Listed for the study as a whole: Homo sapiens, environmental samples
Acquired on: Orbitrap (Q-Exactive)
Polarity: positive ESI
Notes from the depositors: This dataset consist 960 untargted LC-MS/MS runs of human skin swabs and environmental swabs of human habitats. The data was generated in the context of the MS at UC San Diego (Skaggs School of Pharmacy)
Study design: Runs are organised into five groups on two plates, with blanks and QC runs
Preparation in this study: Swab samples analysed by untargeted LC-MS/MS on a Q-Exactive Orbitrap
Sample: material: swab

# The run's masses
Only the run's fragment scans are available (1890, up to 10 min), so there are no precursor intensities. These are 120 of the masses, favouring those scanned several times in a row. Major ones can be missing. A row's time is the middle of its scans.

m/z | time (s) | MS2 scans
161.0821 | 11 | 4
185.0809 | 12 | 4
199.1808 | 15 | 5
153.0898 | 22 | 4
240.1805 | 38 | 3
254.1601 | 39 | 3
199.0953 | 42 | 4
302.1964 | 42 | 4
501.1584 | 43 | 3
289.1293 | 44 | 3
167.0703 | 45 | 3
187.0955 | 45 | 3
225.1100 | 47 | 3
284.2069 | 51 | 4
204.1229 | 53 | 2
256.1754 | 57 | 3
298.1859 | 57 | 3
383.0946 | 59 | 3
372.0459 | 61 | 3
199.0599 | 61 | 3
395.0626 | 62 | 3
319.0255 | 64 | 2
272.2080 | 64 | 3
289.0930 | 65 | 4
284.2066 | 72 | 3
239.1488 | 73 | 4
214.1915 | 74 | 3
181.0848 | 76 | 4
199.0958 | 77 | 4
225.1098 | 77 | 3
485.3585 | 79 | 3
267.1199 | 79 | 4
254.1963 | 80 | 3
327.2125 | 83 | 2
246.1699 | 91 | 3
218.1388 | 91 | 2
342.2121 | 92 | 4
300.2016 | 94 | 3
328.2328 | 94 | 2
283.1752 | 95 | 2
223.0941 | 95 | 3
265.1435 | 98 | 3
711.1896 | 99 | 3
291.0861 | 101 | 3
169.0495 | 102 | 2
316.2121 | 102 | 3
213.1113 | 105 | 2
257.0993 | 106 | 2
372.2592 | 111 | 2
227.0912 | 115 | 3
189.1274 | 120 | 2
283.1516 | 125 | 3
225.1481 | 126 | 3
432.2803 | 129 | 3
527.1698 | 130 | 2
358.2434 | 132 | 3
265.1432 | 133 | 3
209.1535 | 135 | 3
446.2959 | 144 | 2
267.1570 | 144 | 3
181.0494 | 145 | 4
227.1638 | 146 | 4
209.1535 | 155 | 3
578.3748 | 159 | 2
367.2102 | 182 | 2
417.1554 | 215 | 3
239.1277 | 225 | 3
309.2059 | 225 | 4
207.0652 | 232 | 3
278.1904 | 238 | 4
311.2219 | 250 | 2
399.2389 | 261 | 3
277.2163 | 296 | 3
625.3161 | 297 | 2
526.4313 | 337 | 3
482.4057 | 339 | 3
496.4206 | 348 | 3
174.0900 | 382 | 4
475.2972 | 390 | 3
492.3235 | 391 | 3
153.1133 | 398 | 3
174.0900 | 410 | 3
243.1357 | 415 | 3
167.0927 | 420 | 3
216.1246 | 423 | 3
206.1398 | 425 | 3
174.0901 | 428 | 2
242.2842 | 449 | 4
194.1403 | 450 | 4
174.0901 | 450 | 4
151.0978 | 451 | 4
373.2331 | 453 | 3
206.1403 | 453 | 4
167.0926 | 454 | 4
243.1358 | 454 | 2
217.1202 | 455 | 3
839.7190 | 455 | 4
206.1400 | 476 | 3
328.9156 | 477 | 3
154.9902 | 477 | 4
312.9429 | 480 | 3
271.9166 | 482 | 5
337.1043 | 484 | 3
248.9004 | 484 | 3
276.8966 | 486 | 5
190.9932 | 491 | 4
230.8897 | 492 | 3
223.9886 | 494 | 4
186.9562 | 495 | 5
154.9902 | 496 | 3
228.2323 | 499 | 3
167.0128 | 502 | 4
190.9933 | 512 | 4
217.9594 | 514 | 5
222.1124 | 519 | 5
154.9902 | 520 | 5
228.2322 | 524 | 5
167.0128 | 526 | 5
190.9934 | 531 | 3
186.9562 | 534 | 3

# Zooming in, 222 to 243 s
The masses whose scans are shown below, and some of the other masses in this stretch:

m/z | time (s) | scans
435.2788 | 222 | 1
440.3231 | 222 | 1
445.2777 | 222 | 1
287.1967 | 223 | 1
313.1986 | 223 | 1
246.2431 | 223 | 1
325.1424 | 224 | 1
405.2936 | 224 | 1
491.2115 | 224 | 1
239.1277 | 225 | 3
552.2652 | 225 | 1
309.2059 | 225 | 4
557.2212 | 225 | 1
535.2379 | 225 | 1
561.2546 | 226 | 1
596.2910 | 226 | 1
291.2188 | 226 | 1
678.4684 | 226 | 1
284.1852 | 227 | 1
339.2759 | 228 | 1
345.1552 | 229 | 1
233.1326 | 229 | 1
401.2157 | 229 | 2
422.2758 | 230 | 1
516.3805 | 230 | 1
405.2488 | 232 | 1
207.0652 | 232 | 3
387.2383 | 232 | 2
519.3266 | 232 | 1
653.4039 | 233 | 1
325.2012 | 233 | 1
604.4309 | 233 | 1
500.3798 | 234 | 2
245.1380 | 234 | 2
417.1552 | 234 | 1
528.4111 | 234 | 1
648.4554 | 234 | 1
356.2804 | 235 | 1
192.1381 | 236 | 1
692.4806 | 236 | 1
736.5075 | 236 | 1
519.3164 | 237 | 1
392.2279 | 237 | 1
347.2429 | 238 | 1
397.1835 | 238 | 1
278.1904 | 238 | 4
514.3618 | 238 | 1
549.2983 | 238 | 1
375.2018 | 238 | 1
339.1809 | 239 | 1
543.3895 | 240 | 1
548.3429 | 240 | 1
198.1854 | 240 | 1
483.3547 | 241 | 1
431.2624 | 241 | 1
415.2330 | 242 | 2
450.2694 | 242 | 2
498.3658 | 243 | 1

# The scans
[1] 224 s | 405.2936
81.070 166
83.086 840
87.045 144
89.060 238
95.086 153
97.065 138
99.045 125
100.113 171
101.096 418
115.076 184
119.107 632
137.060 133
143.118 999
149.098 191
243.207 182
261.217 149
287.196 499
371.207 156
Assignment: By mass alone: 119.107 C6H15O2+, 115.076 C6H11O2+, 101.096 C6H13O+, 100.113 C6H14N+, 99.045 C5H7O2+, 97.065 C6H9O+, 95.086 C7H11+, 89.060 C4H9O2+, 87.045 C4H7O2+, 83.086 C6H11+, 81.070 C6H9+.

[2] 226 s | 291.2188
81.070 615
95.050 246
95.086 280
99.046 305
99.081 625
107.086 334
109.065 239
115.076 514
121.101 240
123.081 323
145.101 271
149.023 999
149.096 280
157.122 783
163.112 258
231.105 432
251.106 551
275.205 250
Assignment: By mass alone: 115.076 C6H11O2+, 99.081 C6H11O+, 81.070 C6H9+.

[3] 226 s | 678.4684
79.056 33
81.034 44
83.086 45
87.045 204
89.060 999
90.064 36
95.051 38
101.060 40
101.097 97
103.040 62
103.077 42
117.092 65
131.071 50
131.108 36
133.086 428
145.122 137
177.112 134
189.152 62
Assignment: By mass alone: 131.071 C6H11O3+, 117.092 C6H13O2+, 103.040 C4H7O3+, 101.097 C6H13O+, 89.060 C4H9O2+, 87.045 C4H7O2+.

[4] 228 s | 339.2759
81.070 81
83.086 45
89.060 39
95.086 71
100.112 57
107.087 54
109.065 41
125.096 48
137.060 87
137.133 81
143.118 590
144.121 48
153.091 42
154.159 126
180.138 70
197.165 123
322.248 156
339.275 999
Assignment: Likely formula C18H34N4O2 ([M+H]+, ion C18H35N4O2+). Estimated probability 0.82.
Structure candidates for C18H34N4O2 [M+H]+, most likely first:
  0.20 CC1(C)CC(N=C=O)CC(C)(CNC(=O)NCCCCCCN)C1 (in silico)
  0.80 not listed
Annotated peaks:
  81.070: C6H9+
  83.086: C6H11+
  95.086: C7H11+
  100.112: C6H14N+
  109.065: C7H9O+
  125.096: C8H13O+
  137.060: C8H9O2+
  137.133: C10H17+
  143.118: C7H15N2O+
  153.091: C9H13O2+
  154.159: C10H20N+
  180.138: C11H18NO+
  197.165: C11H21N2O+
  322.248: C18H32N3O2+ (NH3 lost)
  339.275: C18H35N4O2+ (precursor)

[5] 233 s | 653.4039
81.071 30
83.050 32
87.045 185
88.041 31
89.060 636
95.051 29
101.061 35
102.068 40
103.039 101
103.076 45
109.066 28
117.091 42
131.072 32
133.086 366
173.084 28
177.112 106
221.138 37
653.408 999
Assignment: By mass alone: 117.091 C6H13O2+, 103.076 C5H11O2+, 103.039 C4H7O3+, 89.060 C4H9O2+, 87.045 C4H7O2+.

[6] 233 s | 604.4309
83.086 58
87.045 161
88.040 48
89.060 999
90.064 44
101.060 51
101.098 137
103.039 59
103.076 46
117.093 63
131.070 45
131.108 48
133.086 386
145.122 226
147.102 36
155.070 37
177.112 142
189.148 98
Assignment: Ranked ion formulas (unconfirmed): C30H64NNaO7P+ 0.22; C32H63NO7P+ 0.11. By mass alone: 103.039 C4H7O3+, 101.060 C5H9O2+, 89.060 C4H9O2+, 87.045 C4H7O2+, 83.086 C6H11+.

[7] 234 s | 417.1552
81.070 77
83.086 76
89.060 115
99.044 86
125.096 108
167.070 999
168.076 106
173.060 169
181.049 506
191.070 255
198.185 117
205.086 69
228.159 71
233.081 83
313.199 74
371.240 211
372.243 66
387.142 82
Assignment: Best ion formula, uncertain: C22H25O8+. Estimated probability 0.89.
Structure candidates for C22H26O9 [M+H-H2O]+, most likely first:
  0.20 Ciwujiatone, COc1cc(C(=O)C2COC(c3cc(OC)c(O)c(OC)c3)C2CO)cc(OC)c1O
  0.80 not listed
Annotated peaks:
  81.070: C6H9+
  83.086: C6H11+
  89.060: C4H9O2+
  99.044: C5H7O2+
  125.096: C8H13O+
  167.070: C9H11O3+
  173.060: C11H9O2+
  181.049: C9H9O4+
  191.070: C11H11O3+
  205.086: C12H13O3+
  233.081: C13H13O4+

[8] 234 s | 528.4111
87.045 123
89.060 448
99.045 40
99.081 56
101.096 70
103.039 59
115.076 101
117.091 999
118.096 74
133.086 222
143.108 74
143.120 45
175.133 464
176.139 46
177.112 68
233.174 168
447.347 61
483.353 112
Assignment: Likely formula C26H54O9 ([M+NH4]+, ion C26H58NO9+). Estimated probability 0.79. Likely class: Organooxygen compounds. A better scan would help confirm this.
Structure candidates for C26H54O9 [M+NH4]+, most likely first:
  0.19 CCOCC(C)OCC(C)OCC(C)OCC(C)OCC(C)OCC(C)OCC(C)OCC(C)O
  0.12 CCOC(C)COC(C)COC(C)COC(C)COC(C)COC(C)COC(C)COC(C)CO
  0.69 not listed
Annotated peaks:
  87.045: C4H7O2+
  89.060: C4H9O2+
  99.045: C5H7O2+
  99.081: C6H11O+
  101.096: C6H13O+
  103.039: C4H7O3+
  115.076: C6H11O2+
  117.091: C6H13O2+
  175.133: C9H19O3+
  177.112: C8H17O4+
  233.174: C12H25O4+
  483.353: C24H51O9+ (C2H7N lost)

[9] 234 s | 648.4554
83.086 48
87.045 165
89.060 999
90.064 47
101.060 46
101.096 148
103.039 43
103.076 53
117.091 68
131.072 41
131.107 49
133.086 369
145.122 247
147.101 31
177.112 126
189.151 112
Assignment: Best ion formula, uncertain: C30H66NO13+. Estimated probability 0.59.
Annotated peaks:
  83.086: C6H11+
  87.045: C4H7O2+
  89.060: C4H9O2+
  101.060: C5H9O2+
  101.096: C6H13O+
  103.039: C4H7O3+
  103.076: C5H11O2+
  117.091: C6H13O2+
  131.107: C7H15O2+
  145.122: C8H17O2+
  177.112: C8H17O4+
  189.151: C13H19N+•

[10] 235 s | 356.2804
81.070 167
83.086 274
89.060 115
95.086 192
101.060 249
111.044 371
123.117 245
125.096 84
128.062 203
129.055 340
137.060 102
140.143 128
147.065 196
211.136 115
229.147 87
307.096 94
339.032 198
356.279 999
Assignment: Best ion formula, uncertain: C20H38NO4+. A better scan would help confirm this. Estimated probability 0.82.
Annotated peaks:
  81.070: C6H9+
  83.086: C6H11+
  95.086: C7H11+
  101.060: C5H9O2+
  111.044: C6H7O2+
  123.117: C9H15+
  125.096: C8H13O+
  128.062: C10H8+•
  129.055: C6H9O3+
  137.060: C8H9O2+
  147.065: C6H11O4+
  356.279: C20H38NO4+ (precursor)

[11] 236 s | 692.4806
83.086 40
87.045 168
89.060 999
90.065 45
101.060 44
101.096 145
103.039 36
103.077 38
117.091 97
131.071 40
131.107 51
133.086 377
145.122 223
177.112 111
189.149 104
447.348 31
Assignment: Likely formula C32H66O14 ([M+NH4]+, ion C32H70NO14+). Estimated probability 0.76.
Annotated peaks:
  83.086: C6H11+
  87.045: C4H7O2+
  89.060: C4H9O2+
  101.060: C5H9O2+
  101.096: C6H13O+
  117.091: C6H13O2+
  131.107: C7H15O2+
  145.122: C8H17O2+
  177.112: C8H17O4+
  189.149: C10H21O3+

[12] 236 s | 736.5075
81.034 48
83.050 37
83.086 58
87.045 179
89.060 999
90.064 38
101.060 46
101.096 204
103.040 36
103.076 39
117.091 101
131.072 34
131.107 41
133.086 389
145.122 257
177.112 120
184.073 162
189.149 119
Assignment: By mass alone: 117.091 C6H13O2+, 101.096 C6H13O+, 89.060 C4H9O2+, 87.045 C4H7O2+, 83.086 C6H11+.

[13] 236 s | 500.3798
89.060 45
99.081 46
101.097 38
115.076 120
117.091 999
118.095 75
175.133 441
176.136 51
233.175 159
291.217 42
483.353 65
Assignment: [M+NH4]+ of C24H50O9, probably PPG (8), CC(O)COC(C)COC(C)COC(C)COC(C)COC(C)COC(C)COC(C)CO. Estimated probability 0.77. Likely class: Organooxygen compounds.
Structure candidates for C24H50O9 [M+NH4]+, most likely first:
  0.77 PPG (8), CC(O)COC(C)COC(C)COC(C)COC(C)COC(C)COC(C)COC(C)CO
  0.05 OCCCOCCCOCCCOCCCOCCCOCCCOCCCOCCCO
  0.04 CC(O)COC(C)COC(C)COC(C)COCC(C)OCC(C)OCC(C)OCC(C)O
  0.14 not listed
Annotated peaks:
  89.060: C4H9O2+ (piece *COC(C)CO)
  99.081: C6H11O+
  115.076: C6H11O2+
  117.091: C6H13O2+
  175.133: C9H19O3+
  233.175: C12H25O4+
  483.353: C24H51O9+ (NH3 lost)

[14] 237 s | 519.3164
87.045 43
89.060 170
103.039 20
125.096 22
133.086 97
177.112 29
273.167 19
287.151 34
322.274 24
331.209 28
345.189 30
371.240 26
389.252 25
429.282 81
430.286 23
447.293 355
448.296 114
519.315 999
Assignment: Best ion formula, uncertain: C24H48NaO10+. A better scan would help confirm this. Estimated probability 0.54.
Structure candidates for C24H48O10 [M+Na]+, most likely first:
  0.10 CC(O)COC(C)COC(C)COC(C)COC(C)COC(C)COC(C)COCCC(=O)O
  0.90 not listed
Annotated peaks:
  87.045: C4H7O2+
  89.060: C4H9O2+
  103.039: C4H7O3+
  125.096: C8H13O+
  177.112: C8H17O4+
  273.167: C12H26NaO5+
  331.209: C15H32NaO6+
  345.189: C15H30NaO7+
  389.252: C18H38NaO7+
  429.282: C21H42NaO7+ (C3H6O3 lost)
  447.293: C21H44NaO8+ (C3H4O2 lost)
  519.315: C24H48NaO10+ (precursor)

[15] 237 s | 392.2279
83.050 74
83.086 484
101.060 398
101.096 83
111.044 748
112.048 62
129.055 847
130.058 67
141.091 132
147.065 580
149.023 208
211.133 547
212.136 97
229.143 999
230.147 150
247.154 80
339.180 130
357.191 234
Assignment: Likely formula C18H30O8 ([M+NH4]+, ion C18H34NO8+). Estimated probability 1.00.
Structure candidates for C18H30O8 [M+NH4]+, most likely first:
  0.16 6-[6-(5-carboxypentanoyloxy)hexoxy]-6-oxohexanoic acid, O=C(O)CCCCC(=O)OCCCCCCOC(=O)CCCCC(=O)O
  0.04 6-[4-(5-carboxypentanoyloxy)hexoxy]-6-oxohexanoic acid, CCC(CCCOC(=O)CCCCC(=O)O)OC(=O)CCCCC(=O)O
  0.04 CC(CCCOC(=O)CCCCC(=O)O)COC(=O)CCCCC(=O)O
  0.04 6-[5-(5-carboxypentanoyloxy)hexoxy]-6-oxohexanoic acid, CC(CCCCOC(=O)CCCCC(=O)O)OC(=O)CCCCC(=O)O
  0.03 CC(CCOC(=O)CCCCC(=O)O)CCOC(=O)CCCCC(=O)O
  0.69 not listed
Annotated peaks:
  83.050: C5H7O+
  83.086: C6H11+
  101.060: C5H9O2+
  101.096: C6H13O+
  111.044: C6H7O2+
  129.055: C6H9O3+
  141.091: C8H13O2+
  147.065: C6H11O4+
  149.023: C8H5O3+
  211.133: C12H19O3+
  229.143: C12H21O4+
  247.154: C12H23O5+
  339.180: C18H27O6+ (2 H2O + NH3 lost)
  357.191: C18H29O7+ (H2O + NH3 lost)

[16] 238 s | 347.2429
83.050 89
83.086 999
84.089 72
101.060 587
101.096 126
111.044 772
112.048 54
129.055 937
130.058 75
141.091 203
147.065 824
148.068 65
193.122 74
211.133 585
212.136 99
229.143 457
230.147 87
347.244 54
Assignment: Likely formula C18H34O6 ([M+H]+, ion C18H35O6+). Estimated probability 0.98. Likely class: Fatty Acyls.
Structure candidates for C18H34O6 [M+H]+, most likely first:
  0.21 bis(6-hydroxyhexyl) hexanedioate, O=C(CCCCC(=O)OCCCCCCO)OCCCCCCO
  0.79 not listed
Annotated peaks:
  83.050: C5H7O+
  83.086: C6H11+
  101.060: C5H9O2+
  101.096: C6H13O+
  111.044: C6H7O2+
  129.055: C6H9O3+
  141.091: C8H13O2+
  147.065: C6H11O4+
  229.143: C12H21O4+
  347.244: C18H35O6+ (precursor)

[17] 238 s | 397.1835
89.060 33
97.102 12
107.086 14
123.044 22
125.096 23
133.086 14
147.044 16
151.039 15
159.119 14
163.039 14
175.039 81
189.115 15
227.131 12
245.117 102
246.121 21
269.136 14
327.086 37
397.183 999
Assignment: Comes out with scan 15, and together they fit one molecule, C18H30O8, as [M+NH4]+ there and [M+Na]+ here. That would make the ion C18H30NaO8+.
Annotated peaks:
  89.060: C4H9O2+
  97.102: C7H13+
  107.086: C8H11+
  123.044: C7H7O2+
  125.096: C8H13O+
  147.044: C9H7O2+
  151.039: C8H7O3+
  163.039: C9H7O3+
  175.039: C10H7O3+
  245.117: C15H17O3+
  269.136: C12H22NaO5+
  397.183: C18H30NaO8+ (precursor)

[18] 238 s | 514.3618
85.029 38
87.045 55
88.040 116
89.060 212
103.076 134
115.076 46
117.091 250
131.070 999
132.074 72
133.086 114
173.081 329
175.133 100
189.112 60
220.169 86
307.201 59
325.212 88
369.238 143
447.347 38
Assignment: By mass alone: 117.091 C6H13O2+, 103.076 C5H11O2+, 89.060 C4H9O2+, 88.040 C3H6NO2+, 87.045 C4H7O2+.

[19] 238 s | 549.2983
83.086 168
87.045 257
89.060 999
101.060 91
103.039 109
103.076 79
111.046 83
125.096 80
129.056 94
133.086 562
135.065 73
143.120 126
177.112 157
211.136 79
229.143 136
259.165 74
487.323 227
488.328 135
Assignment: By mass alone: 103.076 C5H11O2+, 103.039 C4H7O3+, 101.060 C5H9O2+, 89.060 C4H9O2+, 87.045 C4H7O2+, 83.086 C6H11+.

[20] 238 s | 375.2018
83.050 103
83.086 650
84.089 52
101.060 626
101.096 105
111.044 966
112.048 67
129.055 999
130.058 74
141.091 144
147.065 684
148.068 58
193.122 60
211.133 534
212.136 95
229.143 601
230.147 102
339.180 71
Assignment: Elutes with scan 15, and the two masses fit one molecule, C18H30O8, as [M+NH4]+ there and [M+H]+ here. The ion is then C18H31O8+.
Structure candidates for C18H30O8 [M+H]+, most likely first:
  0.10 6-[6-(5-carboxypentanoyloxy)hexoxy]-6-oxohexanoic acid, O=C(O)CCCCC(=O)OCCCCCCOC(=O)CCCCC(=O)O
  0.90 not listed
Annotated peaks:
  83.050: C5H7O+
  83.086: C6H11+
  101.060: C5H9O2+
  101.096: C6H13O+
  111.044: C6H7O2+
  129.055: C6H9O3+
  141.091: C8H13O2+
  147.065: C6H11O4+
  193.122: C12H17O2+
  211.133: C12H19O3+
  229.143: C12H21O4+
  339.180: C18H27O6+ (2 H2O lost)

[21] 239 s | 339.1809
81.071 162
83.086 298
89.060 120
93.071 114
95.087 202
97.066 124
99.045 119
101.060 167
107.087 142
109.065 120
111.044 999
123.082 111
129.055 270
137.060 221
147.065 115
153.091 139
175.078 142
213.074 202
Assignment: Appears at about the same time as scan 15, and together they fit one molecule, C18H30O8, as [M+NH4]+ there and [M+H-2H2O]+ here. So this ion is probably C18H27O6+.
Annotated peaks:
  81.071: C6H9+
  83.086: C6H11+
  89.060: C4H9O2+
  99.045: C5H7O2+
  101.060: C5H9O2+
  109.065: C7H9O+
  111.044: C6H7O2+
  129.055: C6H9O3+
  137.060: C8H9O2+
  147.065: C6H11O4+
  153.091: C9H13O2+

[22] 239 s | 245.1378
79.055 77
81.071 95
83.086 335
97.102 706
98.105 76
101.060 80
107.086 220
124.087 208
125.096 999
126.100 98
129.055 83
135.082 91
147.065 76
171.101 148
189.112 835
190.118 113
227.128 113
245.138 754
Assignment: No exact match. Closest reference: Diethyl 2-methyl-3-oxosuccinate, CCOC(=O)C(=O)C(C)C(=O)OCC ([M+H]+ 203.0914), shifted by +42.0470 (+C3H6). That gives C12H20O5 ([M+H]+). The link is tentative.
Annotated peaks:
  79.055: C6H7+
  81.071: C6H9+
  83.086: C6H11+
  97.102: C7H13+
  107.086: C8H11+
  125.096: C8H13O+
  129.055: C6H9O3+
  147.065: C6H11O4+ (C6H10O lost)
  171.101: C9H15O3+ (C3H6O2 lost)
  189.112: C9H17O4+ (C3H4O lost)
  245.138: C12H21O5+ (precursor)

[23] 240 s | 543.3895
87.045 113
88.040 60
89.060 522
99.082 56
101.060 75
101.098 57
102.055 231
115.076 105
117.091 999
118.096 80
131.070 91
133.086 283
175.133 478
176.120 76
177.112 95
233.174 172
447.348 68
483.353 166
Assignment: By mass alone: 117.091 C6H13O2+, 115.076 C6H11O2+, 102.055 C4H8NO2+, 101.060 C5H9O2+, 89.060 C4H9O2+, 88.040 C3H6NO2+, 87.045 C4H7O2+.

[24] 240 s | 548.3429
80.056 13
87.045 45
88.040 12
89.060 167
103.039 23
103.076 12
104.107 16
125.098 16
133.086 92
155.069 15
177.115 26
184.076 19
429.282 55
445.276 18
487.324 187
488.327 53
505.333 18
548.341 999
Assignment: By mass alone: 104.107 C5H14NO+, 103.076 C5H11O2+, 103.039 C4H7O3+, 89.060 C4H9O2+, 88.040 C3H6NO2+, 87.045 C4H7O2+.

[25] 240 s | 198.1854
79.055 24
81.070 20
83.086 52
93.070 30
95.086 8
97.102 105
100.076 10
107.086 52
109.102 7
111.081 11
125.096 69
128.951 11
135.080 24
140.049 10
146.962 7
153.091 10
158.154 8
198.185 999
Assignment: The ion is C12H24NO+. Estimated probability 0.99.
Annotated peaks:
  79.055: C6H7+
  81.070: C6H9+
  83.086: C6H11+
  93.070: C7H9+
  95.086: C7H11+
  97.102: C7H13+
  100.076: C5H10NO+ (C7H14 lost)
  107.086: C8H11+
  109.102: C8H13+ (C4H11NO lost)
  111.081: C7H11O+ (C5H13N lost)
  125.096: C8H13O+ (C4H11N lost)
  158.154: C9H20NO+ (C3H4 lost)
  198.185: C12H24NO+ (precursor)

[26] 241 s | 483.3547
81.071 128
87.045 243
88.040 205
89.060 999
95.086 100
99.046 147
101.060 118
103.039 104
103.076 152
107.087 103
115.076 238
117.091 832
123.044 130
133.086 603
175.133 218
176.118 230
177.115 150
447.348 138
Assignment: Tentatively PPG (8), CC(O)COC(C)COC(C)COC(C)COC(C)COC(C)COC(C)COC(C)CO (C24H50O9, [M+H]+). Estimated probability 0.54. Likely class: Organooxygen compounds. A better scan would help confirm this.
Structure candidates for C24H50O9 [M+H]+, most likely first:
  0.54 PPG (8), CC(O)COC(C)COC(C)COC(C)COC(C)COC(C)COC(C)COC(C)CO
  0.46 not listed
Annotated peaks:
  81.071: C6H9+
  87.045: C4H7O2+
  89.060: C4H9O2+
  95.086: C7H11+
  101.060: C5H9O2+
  103.039: C4H7O3+
  103.076: C5H11O2+
  115.076: C6H11O2+
  117.091: C6H13O2+
  123.044: C7H7O2+
  175.133: C9H19O3+

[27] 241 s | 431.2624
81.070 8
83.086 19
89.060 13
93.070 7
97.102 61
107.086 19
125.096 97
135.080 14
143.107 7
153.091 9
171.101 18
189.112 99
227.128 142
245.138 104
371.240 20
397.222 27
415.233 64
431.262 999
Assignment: Ranked ion formulas (unconfirmed): C22H39O8+ 0.21. By mass alone: 125.096 C8H13O+, 107.086 C8H11+, 97.102 C7H13+, 93.070 C7H9+, 89.060 C4H9O2+, 83.086 C6H11+, 81.070 C6H9+.

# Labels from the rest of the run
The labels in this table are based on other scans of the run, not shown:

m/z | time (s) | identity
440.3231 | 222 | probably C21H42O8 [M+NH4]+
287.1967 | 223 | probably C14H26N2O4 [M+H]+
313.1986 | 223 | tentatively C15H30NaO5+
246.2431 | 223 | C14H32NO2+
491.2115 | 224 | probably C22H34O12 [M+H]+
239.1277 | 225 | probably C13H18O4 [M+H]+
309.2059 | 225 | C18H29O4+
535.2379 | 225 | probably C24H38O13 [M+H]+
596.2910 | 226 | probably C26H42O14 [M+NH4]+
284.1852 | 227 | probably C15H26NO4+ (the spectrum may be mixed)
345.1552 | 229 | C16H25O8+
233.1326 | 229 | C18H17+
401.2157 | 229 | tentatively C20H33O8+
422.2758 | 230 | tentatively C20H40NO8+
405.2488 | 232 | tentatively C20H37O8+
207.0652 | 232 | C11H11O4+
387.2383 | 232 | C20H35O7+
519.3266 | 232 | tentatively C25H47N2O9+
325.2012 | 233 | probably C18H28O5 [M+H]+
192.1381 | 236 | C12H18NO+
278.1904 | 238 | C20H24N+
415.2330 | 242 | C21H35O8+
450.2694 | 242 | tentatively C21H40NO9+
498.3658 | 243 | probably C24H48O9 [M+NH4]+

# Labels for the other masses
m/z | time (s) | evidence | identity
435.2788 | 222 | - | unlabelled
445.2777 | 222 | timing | probably [M+Na]+ of the molecule that gives 440.3231 (C21H42O8)
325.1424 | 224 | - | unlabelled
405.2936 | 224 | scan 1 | unlabelled
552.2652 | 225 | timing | probably [M+NH4]+ of the molecule that gives 535.2379 (C24H38O13)
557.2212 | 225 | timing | probably [M+Na]+ of the molecule that gives 535.2379 (C24H38O13)
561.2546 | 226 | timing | probably [M+H-H2O]+ of the molecule that gives 596.2910 (C26H42O14)
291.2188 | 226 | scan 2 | unlabelled
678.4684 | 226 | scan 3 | unlabelled
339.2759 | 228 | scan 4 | probably C18H34N4O2 [M+H]+
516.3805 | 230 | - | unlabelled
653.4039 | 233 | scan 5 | unlabelled
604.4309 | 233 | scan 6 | unlabelled
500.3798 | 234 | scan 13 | likely PPG (8), C24H50O9 [M+NH4]+, usually a lab contaminant
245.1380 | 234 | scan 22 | probably C12H20O5 [M+H]+
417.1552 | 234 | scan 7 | tentatively C22H25O8+
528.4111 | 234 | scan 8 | probably C26H54O9 [M+NH4]+
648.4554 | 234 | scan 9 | tentatively C30H66NO13+
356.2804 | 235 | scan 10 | tentatively C20H38NO4+
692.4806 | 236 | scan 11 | probably C32H66O14 [M+NH4]+
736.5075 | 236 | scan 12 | unlabelled
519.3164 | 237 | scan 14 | tentatively C24H48NaO10+
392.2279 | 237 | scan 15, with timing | probably [M+NH4]+ of the molecule that gives 375.2018 (C18H30O8)
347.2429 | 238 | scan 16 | probably C18H34O6 [M+H]+
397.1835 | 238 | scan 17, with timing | probably [M+Na]+ of the molecule that gives 375.2018 (C18H30O8)
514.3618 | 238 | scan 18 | unlabelled
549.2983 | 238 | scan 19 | unlabelled
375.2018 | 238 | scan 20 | probably C18H30O8 [M+H]+
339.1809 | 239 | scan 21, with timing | probably [M+H-2H2O]+ of the molecule that gives 375.2018 (C18H30O8)
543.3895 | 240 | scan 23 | unlabelled
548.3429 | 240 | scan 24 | unlabelled
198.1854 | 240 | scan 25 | C12H24NO+
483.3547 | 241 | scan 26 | tentatively PPG (8), C24H50O9 [M+H]+, usually a lab contaminant
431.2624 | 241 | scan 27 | unlabelled

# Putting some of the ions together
- At 222 s, 2 masses probably come from one molecule, C21H42O8: 440.3231 [M+NH4]+ and 445.2777 [M+Na]+.
- At 225 s, 3 masses probably come from one molecule, C24H38O13: 535.2379 [M+H]+, 557.2212 [M+Na]+ and 552.2652 [M+NH4]+.
- At 226 s, 2 masses probably come from one molecule, C26H42O14: 596.2910 [M+NH4]+ and 561.2546 [M+H-H2O]+.
- At 238 s, 4 masses probably come from one molecule, C18H30O8: 375.2018 [M+H]+, 397.1835 [M+Na]+, 392.2279 [M+NH4]+ and 339.1809 [M+H-2H2O]+.